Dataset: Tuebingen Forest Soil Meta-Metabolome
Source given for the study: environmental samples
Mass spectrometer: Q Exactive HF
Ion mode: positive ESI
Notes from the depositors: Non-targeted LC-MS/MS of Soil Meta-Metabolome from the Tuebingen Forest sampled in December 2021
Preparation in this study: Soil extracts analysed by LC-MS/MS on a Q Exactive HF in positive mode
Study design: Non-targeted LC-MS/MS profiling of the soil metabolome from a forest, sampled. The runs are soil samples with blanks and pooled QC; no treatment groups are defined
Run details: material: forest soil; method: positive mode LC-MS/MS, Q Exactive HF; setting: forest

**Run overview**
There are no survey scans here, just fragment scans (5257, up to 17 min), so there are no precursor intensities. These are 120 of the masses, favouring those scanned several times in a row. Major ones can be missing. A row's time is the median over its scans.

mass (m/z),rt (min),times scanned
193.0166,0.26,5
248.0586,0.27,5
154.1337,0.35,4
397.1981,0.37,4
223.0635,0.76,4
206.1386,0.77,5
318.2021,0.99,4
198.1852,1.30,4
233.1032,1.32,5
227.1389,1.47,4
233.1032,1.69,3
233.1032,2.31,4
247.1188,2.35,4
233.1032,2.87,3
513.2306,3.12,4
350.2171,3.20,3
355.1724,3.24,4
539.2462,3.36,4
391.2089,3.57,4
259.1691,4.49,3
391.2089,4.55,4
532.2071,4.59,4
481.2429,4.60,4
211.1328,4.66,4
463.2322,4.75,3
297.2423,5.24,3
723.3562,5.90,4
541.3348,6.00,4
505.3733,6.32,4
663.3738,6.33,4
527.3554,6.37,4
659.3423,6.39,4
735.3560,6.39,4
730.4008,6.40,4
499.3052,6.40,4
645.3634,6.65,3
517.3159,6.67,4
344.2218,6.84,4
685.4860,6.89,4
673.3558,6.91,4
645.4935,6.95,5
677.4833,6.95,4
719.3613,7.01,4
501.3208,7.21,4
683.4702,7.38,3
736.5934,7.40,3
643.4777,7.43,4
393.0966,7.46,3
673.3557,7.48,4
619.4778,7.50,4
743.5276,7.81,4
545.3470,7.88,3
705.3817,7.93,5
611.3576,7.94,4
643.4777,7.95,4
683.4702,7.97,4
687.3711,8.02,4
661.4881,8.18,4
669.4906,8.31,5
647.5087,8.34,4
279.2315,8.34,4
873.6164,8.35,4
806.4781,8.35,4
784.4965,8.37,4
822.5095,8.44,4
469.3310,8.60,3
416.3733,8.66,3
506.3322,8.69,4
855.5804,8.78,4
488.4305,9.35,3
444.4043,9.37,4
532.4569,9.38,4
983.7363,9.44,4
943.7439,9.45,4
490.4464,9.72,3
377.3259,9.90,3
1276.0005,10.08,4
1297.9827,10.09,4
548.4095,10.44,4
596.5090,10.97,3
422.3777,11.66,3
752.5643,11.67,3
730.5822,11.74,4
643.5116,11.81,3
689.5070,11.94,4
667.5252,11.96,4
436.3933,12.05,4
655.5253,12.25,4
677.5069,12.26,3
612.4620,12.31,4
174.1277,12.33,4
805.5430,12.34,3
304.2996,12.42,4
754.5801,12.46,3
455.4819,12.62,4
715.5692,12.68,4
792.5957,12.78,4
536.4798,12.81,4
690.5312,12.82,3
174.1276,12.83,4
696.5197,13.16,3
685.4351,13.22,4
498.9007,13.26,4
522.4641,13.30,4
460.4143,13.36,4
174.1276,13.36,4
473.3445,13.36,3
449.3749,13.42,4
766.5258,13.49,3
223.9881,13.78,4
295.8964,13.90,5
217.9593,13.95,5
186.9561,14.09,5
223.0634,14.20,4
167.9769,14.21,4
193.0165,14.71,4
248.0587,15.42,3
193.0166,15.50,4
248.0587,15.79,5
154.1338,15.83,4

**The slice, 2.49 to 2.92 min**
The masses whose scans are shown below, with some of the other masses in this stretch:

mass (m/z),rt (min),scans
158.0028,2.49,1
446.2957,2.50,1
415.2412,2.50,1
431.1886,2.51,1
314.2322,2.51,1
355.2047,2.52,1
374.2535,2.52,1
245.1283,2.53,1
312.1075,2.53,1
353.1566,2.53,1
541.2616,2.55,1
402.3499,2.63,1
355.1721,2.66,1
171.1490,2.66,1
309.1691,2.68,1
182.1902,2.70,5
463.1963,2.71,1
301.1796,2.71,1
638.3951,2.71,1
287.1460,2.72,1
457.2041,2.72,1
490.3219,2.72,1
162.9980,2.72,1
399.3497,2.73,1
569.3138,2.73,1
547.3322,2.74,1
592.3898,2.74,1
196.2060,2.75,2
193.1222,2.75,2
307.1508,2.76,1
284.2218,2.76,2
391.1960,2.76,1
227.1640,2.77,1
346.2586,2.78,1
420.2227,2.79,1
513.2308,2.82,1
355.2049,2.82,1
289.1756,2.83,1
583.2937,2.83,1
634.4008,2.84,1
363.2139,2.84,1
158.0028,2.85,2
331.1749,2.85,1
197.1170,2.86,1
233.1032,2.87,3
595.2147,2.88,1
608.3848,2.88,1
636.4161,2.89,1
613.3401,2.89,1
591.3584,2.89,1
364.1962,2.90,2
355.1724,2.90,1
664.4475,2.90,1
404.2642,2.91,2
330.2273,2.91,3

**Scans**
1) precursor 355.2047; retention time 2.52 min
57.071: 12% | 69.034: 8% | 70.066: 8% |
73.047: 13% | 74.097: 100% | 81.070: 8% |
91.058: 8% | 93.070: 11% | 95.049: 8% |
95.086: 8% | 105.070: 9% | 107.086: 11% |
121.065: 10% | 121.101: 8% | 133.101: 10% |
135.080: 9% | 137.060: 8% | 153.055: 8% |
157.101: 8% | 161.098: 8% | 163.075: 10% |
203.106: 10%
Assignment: Formula candidates: C18H31N2O3S+ 0.53. If right, neutral C18H30N2O3S, [M+H]+. Assuming C18H31N2O3S+: peaks explained: 203.106 C13H15O2+, 163.075 C10H11O2+, 157.101 C12H13+, 153.055 C8H9O3+, 137.060 C8H9O2+, 135.080 C9H11O+, 121.065 C8H9O+, 107.086 C8H11+, 105.070 C8H9+, 95.086 C7H11+, 95.049 C6H7O+, 93.070 C7H9+, 91.058 C4H11S+, 81.070 C6H9+, 74.097 C4H12N+, 70.066 C4H8N+, 69.034 C4H5O+, 57.071 C4H9+. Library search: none.

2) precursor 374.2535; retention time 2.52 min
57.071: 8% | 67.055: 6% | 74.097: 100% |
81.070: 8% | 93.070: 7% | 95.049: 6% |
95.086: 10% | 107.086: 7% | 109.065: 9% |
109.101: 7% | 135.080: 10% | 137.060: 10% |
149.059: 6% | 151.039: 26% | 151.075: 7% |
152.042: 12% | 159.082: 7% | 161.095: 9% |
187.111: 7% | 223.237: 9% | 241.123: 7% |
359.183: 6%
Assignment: Ion formula probably C19H36NO6+. Confidence 0.58.
Peak assignments:
m/z 187.111 C13H15O+
m/z 161.095 C11H13O+
m/z 159.082 C11H11O+
m/z 151.075 C9H11O2+
m/z 151.039 C8H7O3+
m/z 149.059 C9H9O2+
m/z 137.060 C8H9O2+
m/z 135.080 C9H11O+
m/z 109.101 C8H13+
m/z 109.065 C7H9O+
m/z 107.086 C8H11+
m/z 95.086 C7H11+
m/z 95.049 C6H7O+
m/z 93.070 C7H9+
m/z 81.070 C6H9+
m/z 74.097 C4H12N+
m/z 67.055 C5H7+
m/z 57.071 C4H9+

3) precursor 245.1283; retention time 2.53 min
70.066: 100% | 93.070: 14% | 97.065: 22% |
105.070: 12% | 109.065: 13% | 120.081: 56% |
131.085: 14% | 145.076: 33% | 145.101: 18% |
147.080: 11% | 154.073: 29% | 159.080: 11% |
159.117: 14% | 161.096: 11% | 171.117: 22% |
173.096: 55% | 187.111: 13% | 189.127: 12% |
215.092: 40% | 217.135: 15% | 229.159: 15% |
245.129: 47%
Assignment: Likely cyclo(L-Phe-D-Pro), O=C1NC(Cc2ccccc2)C(=O)N2CCCC12 or a close isomer (C14H16N2O2, [M+H]+). Confidence 0.77.
Peak assignments:
m/z 245.129 C14H17N2O2+ precursor
m/z 189.127 C13H17O+
m/z 187.111 C13H15O+
m/z 173.096 C12H13O+
m/z 171.117 C13H15+
m/z 161.096 C11H13O+
m/z 159.080 C11H11O+
m/z 154.073 C7H10N2O2+•
m/z 147.080 C10H11O+
m/z 145.076 C9H9N2+
m/z 120.081 C8H10N+
m/z 109.065 C7H9O+
m/z 105.070 C8H9+
m/z 97.065 C6H9O+
m/z 93.070 C7H9+
m/z 70.066 C4H8N+

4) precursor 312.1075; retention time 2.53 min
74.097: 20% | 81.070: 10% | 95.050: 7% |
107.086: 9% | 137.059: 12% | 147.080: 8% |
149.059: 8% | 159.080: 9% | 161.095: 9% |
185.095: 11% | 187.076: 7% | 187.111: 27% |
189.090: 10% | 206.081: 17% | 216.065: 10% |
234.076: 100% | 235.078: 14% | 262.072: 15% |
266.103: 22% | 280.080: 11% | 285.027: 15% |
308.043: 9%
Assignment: C14H18NO7+; most likely C14H17NO7 as [M+H]+. No structure assigned. Confidence 0.94.
Peak assignments:
m/z 266.103 C13H16NO5+
m/z 262.072 C13H12NO5+
m/z 234.076 C12H12NO4+
m/z 206.081 C11H12NO3+
m/z 187.111 C13H15O+
m/z 187.076 C12H11O2+
m/z 161.095 C11H13O+
m/z 159.080 C11H11O+
m/z 149.059 C9H9O2+
m/z 147.080 C10H11O+
m/z 137.059 C8H9O2+
m/z 107.086 C8H11+
m/z 95.050 C6H7O+
m/z 81.070 C6H9+
m/z 74.097 C4H12N+

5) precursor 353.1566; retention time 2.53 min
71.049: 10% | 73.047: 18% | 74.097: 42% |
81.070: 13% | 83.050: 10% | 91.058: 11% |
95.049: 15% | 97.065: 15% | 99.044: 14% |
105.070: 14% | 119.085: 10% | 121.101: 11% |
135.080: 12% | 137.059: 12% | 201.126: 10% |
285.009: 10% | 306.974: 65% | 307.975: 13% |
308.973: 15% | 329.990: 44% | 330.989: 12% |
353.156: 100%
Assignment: Ion formula probably C16H26NaO7+. This spectrum alone may not be enough to confirm it. Confidence 0.54.
Peak assignments:
m/z 353.156 C16H26NaO7+ precursor
m/z 201.126 C12H18NaO+
m/z 137.059 C8H9O2+
m/z 135.080 C9H11O+
m/z 119.085 C9H11+
m/z 105.070 C8H9+
m/z 99.044 C5H7O2+
m/z 97.065 C6H9O+
m/z 95.049 C6H7O+
m/z 83.050 C5H7O+
m/z 81.070 C6H9+
m/z 71.049 C4H7O+

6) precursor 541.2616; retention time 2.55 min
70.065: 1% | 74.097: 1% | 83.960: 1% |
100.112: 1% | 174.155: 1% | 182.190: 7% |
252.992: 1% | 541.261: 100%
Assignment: Low-mass fragments fit 100.112 C6H14N+, 70.065 C4H8N+. No formula scored well. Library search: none.

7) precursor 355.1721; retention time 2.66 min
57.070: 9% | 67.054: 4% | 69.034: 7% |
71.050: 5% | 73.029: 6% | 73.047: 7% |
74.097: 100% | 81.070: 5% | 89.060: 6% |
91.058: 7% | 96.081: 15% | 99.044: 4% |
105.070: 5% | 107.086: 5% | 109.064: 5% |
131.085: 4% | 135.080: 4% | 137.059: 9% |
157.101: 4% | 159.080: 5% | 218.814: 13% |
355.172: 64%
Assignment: Low-mass fragments fit 96.081 C6H10N+, 89.060 C4H9O2+, 73.029 C3H5O2+, 69.034 C4H5O+, 57.070 C4H9+. No formula scored well. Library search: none.

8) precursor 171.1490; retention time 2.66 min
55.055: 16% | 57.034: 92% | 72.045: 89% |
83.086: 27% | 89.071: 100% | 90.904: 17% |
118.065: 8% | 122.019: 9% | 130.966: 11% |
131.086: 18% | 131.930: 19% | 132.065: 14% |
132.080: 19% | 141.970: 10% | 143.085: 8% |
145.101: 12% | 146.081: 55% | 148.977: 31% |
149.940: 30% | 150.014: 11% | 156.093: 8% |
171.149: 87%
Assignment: C9H19N2O+; most likely C9H18N2O as [M+H]+. No structure assigned. Confidence 0.80.
Peak assignments:
m/z 171.149 C9H19N2O+ precursor
m/z 89.071 C3H9N2O+
m/z 83.086 C6H11+
m/z 72.045 C3H6NO+
m/z 57.034 C3H5O+
m/z 55.055 C4H7+

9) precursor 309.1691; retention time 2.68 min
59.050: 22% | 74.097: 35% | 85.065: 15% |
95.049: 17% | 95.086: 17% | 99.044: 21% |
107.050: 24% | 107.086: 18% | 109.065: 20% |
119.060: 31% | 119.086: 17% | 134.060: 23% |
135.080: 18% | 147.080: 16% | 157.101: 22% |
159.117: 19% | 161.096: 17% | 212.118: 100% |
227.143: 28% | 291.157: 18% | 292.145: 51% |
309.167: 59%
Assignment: Low-mass fragments fit 147.080 C10H11O+, 135.080 C9H11O+, 134.060 C8H8NO+, 119.086 C9H11+, 119.060 C7H7N2+, 109.065 C7H9O+, 107.086 C8H11+, 107.050 C7H7O+, 99.044 C5H7O2+, 95.086 C7H11+, 95.049 C6H7O+, 85.065 C5H9O+. No formula scored well. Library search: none.

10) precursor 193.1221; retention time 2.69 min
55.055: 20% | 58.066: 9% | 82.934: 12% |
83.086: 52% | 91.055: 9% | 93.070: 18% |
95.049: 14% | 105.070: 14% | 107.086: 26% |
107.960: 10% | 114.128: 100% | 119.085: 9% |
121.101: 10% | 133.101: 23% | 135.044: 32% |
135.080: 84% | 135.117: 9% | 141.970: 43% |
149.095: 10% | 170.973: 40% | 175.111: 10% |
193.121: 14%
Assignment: Ion formula C12H17O2+; adduct and structure open. Confidence 1.00.
Peak assignments:
m/z 193.121 C12H17O2+ precursor
m/z 175.111 C12H15O+
m/z 149.095 C10H13O+
m/z 135.080 C9H11O+
m/z 135.044 C8H7O2+
m/z 119.085 C9H11+
m/z 107.086 C8H11+
m/z 105.070 C8H9+
m/z 95.049 C6H7O+
m/z 93.070 C7H9+
m/z 91.055 C7H7+
m/z 83.086 C6H11+
m/z 55.055 C4H7+

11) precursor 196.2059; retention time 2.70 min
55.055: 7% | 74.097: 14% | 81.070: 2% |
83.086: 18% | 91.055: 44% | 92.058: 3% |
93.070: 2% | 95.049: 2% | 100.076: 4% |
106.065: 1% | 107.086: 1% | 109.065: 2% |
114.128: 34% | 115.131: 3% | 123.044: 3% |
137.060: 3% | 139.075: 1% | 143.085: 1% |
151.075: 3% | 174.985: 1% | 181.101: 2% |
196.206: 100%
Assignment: Ion formula C13H26N+; adduct and structure open. Confidence 0.98.
Peak assignments:
m/z 196.206 C13H26N+ precursor
m/z 114.128 C7H16N+
m/z 93.070 C7H9+
m/z 83.086 C6H11+
m/z 81.070 C6H9+
m/z 74.097 C4H12N+
m/z 55.055 C4H7+

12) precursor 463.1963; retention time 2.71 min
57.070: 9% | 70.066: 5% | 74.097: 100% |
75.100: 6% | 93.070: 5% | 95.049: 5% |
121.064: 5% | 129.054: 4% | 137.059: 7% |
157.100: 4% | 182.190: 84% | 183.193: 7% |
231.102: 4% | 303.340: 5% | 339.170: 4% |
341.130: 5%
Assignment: Low-mass fragments fit 74.097 C4H12N+, 70.066 C4H8N+, 57.070 C4H9+. No formula scored well. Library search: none.

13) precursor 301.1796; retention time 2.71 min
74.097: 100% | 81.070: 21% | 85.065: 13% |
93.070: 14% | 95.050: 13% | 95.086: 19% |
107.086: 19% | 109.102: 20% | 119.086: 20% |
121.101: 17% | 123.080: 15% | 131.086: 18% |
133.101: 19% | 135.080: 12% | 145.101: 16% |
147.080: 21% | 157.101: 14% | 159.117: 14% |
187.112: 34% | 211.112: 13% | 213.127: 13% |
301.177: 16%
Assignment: Low-mass fragments fit 157.101 C12H13+, 135.080 C9H11O+, 123.080 C8H11O+, 119.086 C9H11+, 109.102 C8H13+, 107.086 C8H11+, 95.086 C7H11+, 95.050 C6H7O+, 93.070 C7H9+, 85.065 C5H9O+, 81.070 C6H9+, 74.097 C4H12N+. No formula scored well. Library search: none.

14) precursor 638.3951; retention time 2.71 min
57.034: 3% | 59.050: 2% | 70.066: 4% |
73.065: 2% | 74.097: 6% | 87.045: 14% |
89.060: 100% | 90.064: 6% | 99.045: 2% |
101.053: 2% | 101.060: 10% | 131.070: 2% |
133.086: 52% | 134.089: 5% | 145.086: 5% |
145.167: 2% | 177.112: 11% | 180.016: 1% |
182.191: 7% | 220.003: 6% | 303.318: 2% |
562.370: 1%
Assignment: C27H60NO15+; most likely C27H56O15 as [M+NH4]+. No structure assigned. Confidence 0.93. Class: Glycerolipids.
Peak assignments:
m/z 182.191 C12H24N+
m/z 177.112 C8H17O4+
m/z 101.060 C5H9O2+
m/z 89.060 C4H9O2+
m/z 87.045 C4H7O2+
Possible structures for C27H56O15 [M+NH4]+ (probability):
OCCOCCOCCOCCOCCOCCOCCOCCOCCOCCOCCOCOCCOCCO, p=0.11
OCCOCCOCCOCCOCCOCCOCC(O)COCCOCCOCCOCCOCCOCCO (in silico), p=0.10
something else, p=0.79

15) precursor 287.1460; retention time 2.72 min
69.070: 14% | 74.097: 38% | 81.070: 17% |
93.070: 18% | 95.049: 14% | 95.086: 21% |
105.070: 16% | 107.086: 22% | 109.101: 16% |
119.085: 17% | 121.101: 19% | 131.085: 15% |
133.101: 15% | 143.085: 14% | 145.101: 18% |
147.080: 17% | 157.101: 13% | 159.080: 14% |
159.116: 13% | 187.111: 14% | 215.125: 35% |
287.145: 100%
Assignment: Low-mass fragments fit 159.080 C11H11O+, 143.085 C11H11+, 119.085 C9H11+, 109.101 C8H13+, 107.086 C8H11+, 105.070 C8H9+, 95.086 C7H11+, 95.049 C6H7O+, 93.070 C7H9+, 81.070 C6H9+, 69.070 C5H9+. No formula scored well. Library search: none.

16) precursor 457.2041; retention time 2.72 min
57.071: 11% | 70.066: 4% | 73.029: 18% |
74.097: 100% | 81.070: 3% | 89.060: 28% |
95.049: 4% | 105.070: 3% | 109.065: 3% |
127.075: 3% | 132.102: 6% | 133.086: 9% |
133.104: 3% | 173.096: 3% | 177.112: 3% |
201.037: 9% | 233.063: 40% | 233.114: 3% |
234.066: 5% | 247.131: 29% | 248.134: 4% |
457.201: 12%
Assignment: Low-mass fragments fit 132.102 C6H14NO2+, 89.060 C4H9O2+. Possible markers: 89.060 (polyethylene glycol unit). No formula scored well. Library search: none.

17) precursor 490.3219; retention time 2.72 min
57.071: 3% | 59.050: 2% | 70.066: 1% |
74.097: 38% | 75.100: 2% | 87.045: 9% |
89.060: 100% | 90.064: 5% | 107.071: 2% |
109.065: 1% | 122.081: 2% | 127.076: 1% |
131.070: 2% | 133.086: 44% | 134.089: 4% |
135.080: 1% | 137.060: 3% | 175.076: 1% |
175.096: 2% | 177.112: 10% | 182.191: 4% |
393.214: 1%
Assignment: Ion formula probably C21H48NO11+. Confidence 0.69.
Peak assignments:
m/z 182.191 C12H24N+
m/z 177.112 C8H17O4+
m/z 89.060 C4H9O2+
m/z 87.045 C4H7O2+

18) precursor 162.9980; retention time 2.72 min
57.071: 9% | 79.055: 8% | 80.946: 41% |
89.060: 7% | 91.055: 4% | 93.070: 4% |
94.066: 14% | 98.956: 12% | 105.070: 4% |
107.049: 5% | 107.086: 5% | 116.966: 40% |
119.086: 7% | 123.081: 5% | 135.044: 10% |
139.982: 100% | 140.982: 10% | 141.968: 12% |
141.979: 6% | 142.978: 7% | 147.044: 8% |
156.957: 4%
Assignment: Likely inorganic or metal-containing ion. A better scan would help confirm this. Confidence 0.78.

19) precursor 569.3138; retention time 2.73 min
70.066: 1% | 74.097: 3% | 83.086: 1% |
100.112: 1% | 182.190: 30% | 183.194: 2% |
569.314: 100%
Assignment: Ion formula C24H50NaO13+; adduct and structure open. Another ion of the same compound would help confirm this.

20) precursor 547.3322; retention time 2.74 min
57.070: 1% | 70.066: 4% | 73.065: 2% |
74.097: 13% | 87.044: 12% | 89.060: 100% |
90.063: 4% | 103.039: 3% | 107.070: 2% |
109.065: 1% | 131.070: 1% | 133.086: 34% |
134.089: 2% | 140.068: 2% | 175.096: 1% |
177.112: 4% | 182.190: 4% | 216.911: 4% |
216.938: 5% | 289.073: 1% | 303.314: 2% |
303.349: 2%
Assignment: [M+H]+ of C24H50O13, probably dodecaethylene glycol, OCCOCCOCCOCCOCCOCCOCCOCCOCCOCCOCCOCCO. Confidence 0.82. Class: Organooxygen compounds.
Peak assignments:
m/z 89.060 C4H9O2+
m/z 87.044 C4H7O2+
Possible structures for C24H50O13 [M+H]+ (probability):
dodecaethylene glycol, OCCOCCOCCOCCOCCOCCOCCOCCOCCOCCOCCOCCO, p=0.82
something else, p=0.18

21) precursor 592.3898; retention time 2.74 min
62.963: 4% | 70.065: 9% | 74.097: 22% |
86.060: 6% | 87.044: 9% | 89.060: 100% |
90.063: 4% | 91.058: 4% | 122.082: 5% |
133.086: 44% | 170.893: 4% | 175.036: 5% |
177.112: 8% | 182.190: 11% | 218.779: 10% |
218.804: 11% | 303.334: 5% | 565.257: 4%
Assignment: Ion formula probably C26H58NO13+. Confidence 0.90. Class: Organooxygen compounds.
Peak assignments:
m/z 182.190 C12H24N+
m/z 177.112 C8H17O4+
m/z 89.060 C4H9O2+
m/z 87.044 C4H7O2+

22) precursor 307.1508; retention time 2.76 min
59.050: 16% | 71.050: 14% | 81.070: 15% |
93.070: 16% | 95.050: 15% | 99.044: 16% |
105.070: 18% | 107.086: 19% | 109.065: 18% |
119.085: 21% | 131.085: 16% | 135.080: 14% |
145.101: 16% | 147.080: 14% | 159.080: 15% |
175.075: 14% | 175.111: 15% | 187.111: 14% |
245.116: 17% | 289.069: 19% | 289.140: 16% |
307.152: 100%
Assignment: Ion formula probably C15H24NaO5+. A better scan would help confirm this. Confidence 0.77.
Peak assignments:
m/z 307.152 C15H24NaO5+ precursor
m/z 289.140 C15H22NaO4+
m/z 187.111 C13H15O+
m/z 175.111 C12H15O+
m/z 159.080 C11H11O+
m/z 147.080 C10H11O+
m/z 135.080 C9H11O+
m/z 119.085 C9H11+
m/z 109.065 C7H9O+
m/z 107.086 C8H11+
m/z 105.070 C8H9+
m/z 99.044 C5H7O2+
m/z 95.050 C6H7O+
m/z 93.070 C7H9+
m/z 81.070 C6H9+
m/z 71.050 C4H7O+
m/z 59.050 C3H7O+

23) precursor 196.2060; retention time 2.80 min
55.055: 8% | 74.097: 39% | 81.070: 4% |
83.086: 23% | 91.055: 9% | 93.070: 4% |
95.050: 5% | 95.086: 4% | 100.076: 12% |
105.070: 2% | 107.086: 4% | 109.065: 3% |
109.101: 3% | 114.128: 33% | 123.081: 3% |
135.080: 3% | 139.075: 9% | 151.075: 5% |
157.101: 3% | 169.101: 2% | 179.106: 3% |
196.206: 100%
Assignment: [M+H]+ of C13H25N; best candidate, uncertain: N,N-Dicyclohexylmethylamine, CN(C1CCCCC1)C1CCCCC1. Confidence 0.50.
Peak assignments:
m/z 196.206 C13H26N+ precursor
m/z 114.128 C7H16N+
m/z 109.101 C8H13+
m/z 107.086 C8H11+
m/z 95.086 C7H11+
m/z 93.070 C7H9+
m/z 83.086 C6H11+
m/z 81.070 C6H9+
m/z 74.097 C4H12N+
m/z 55.055 C4H7+
Possible structures for C13H25N [M+H]+ (probability):
N,N-Dicyclohexylmethylamine, CN(C1CCCCC1)C1CCCCC1, p=0.50
something else, p=0.50

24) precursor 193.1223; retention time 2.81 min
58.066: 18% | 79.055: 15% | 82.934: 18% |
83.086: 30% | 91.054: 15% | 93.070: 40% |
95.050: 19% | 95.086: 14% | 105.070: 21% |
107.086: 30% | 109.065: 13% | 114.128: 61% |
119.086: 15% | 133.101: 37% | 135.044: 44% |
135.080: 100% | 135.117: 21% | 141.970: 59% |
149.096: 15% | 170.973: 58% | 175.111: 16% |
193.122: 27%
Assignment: C12H17O2+; most likely C12H16O2 as [M+H]+. No structure assigned. Confidence 0.81.
Peak assignments:
m/z 193.122 C12H17O2+ precursor
m/z 175.111 C12H15O+
m/z 149.096 C10H13O+
m/z 135.080 C9H11O+
m/z 135.044 C8H7O2+
m/z 119.086 C9H11+
m/z 109.065 C7H9O+
m/z 107.086 C8H11+
m/z 105.070 C8H9+
m/z 95.086 C7H11+
m/z 95.050 C6H7O+
m/z 93.070 C7H9+
m/z 91.054 C7H7+
m/z 83.086 C6H11+
m/z 79.055 C6H7+

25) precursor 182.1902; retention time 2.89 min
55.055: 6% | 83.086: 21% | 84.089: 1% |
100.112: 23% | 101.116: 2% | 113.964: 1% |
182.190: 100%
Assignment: Ion formula C12H24N+; adduct and structure open. Confidence 1.00. Class: Organonitrogen compounds.
Peak assignments:
m/z 182.190 C12H24N+ precursor
m/z 100.112 C6H14N+
m/z 83.086 C6H11+
m/z 55.055 C4H7+

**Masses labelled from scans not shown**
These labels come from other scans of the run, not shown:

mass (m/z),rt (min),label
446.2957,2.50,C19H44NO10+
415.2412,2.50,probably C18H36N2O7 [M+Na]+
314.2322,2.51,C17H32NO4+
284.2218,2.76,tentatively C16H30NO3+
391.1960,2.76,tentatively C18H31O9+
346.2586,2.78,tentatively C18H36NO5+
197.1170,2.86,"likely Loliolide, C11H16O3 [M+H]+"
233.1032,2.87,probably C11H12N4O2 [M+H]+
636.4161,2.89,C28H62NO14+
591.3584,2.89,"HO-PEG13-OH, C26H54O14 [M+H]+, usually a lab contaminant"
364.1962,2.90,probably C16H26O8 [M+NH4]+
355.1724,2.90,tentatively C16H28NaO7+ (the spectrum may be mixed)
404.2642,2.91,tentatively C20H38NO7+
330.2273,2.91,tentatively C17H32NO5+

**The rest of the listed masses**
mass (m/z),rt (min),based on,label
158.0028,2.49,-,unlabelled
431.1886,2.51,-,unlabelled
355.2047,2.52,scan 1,unlabelled
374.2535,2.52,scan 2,tentatively C19H36NO6+
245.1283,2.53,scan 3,"likely cyclo(L-Phe-D-Pro) or an isomer, C14H16N2O2 [M+H]+"
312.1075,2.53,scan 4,probably C14H17NO7 [M+H]+
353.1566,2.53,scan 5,tentatively C16H26NaO7+
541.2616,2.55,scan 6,unlabelled
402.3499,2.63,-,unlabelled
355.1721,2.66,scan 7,unlabelled
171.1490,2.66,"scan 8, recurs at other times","probably C9H18N2O [M+H]+ (perhaps background, or a peak's tail)"
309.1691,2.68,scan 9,unlabelled
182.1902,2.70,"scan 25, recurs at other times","C12H24N+ (perhaps background, or a peak's tail)"
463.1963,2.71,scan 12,unlabelled
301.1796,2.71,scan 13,unlabelled
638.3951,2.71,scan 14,probably C27H56O15 [M+NH4]+
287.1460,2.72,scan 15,unlabelled
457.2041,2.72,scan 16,unlabelled
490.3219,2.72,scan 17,tentatively C21H48NO11+
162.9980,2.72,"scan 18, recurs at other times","probably an inorganic or metal-containing ion (perhaps background, or a peak's tail)"
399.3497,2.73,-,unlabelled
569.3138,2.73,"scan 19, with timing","probably [M+Na]+ of the molecule that gives 547.3322 (likely dodecaethylene glycol), usually a lab contaminant"
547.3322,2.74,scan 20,"likely dodecaethylene glycol, C24H50O13 [M+H]+, usually a lab contaminant"
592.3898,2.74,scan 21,tentatively C26H58NO13+
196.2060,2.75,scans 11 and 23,"tentatively N,N-Dicyclohexylmethylamine, C13H25N [M+H]+, usually a lab contaminant"
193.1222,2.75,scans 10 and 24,probably C12H16O2 [M+H]+
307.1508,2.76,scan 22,tentatively C15H24NaO5+
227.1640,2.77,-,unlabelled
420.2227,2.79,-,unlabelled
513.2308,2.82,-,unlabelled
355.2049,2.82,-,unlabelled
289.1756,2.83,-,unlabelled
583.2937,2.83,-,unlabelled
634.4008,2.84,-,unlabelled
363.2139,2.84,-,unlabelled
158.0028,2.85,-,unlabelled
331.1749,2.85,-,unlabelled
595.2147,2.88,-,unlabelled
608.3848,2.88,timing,"probably [M+NH4]+ of the molecule that gives 591.3584 (HO-PEG13-OH), usually a lab contaminant"
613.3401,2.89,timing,"probably [M+Na]+ of the molecule that gives 591.3584 (HO-PEG13-OH), usually a lab contaminant"
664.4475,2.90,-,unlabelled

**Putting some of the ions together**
- At 2.74 min, 2 masses probably come from one molecule, likely dodecaethylene glycol (C24H50O13), usually a lab contaminant: 547.3322 [M+H]+ and 569.3138 [M+Na]+.
- At 2.89 min, 3 masses probably come from one molecule, HO-PEG13-OH (C26H54O14), usually a lab contaminant: 591.3584 [M+H]+, 613.3401 [M+Na]+ and 608.3848 [M+NH4]+.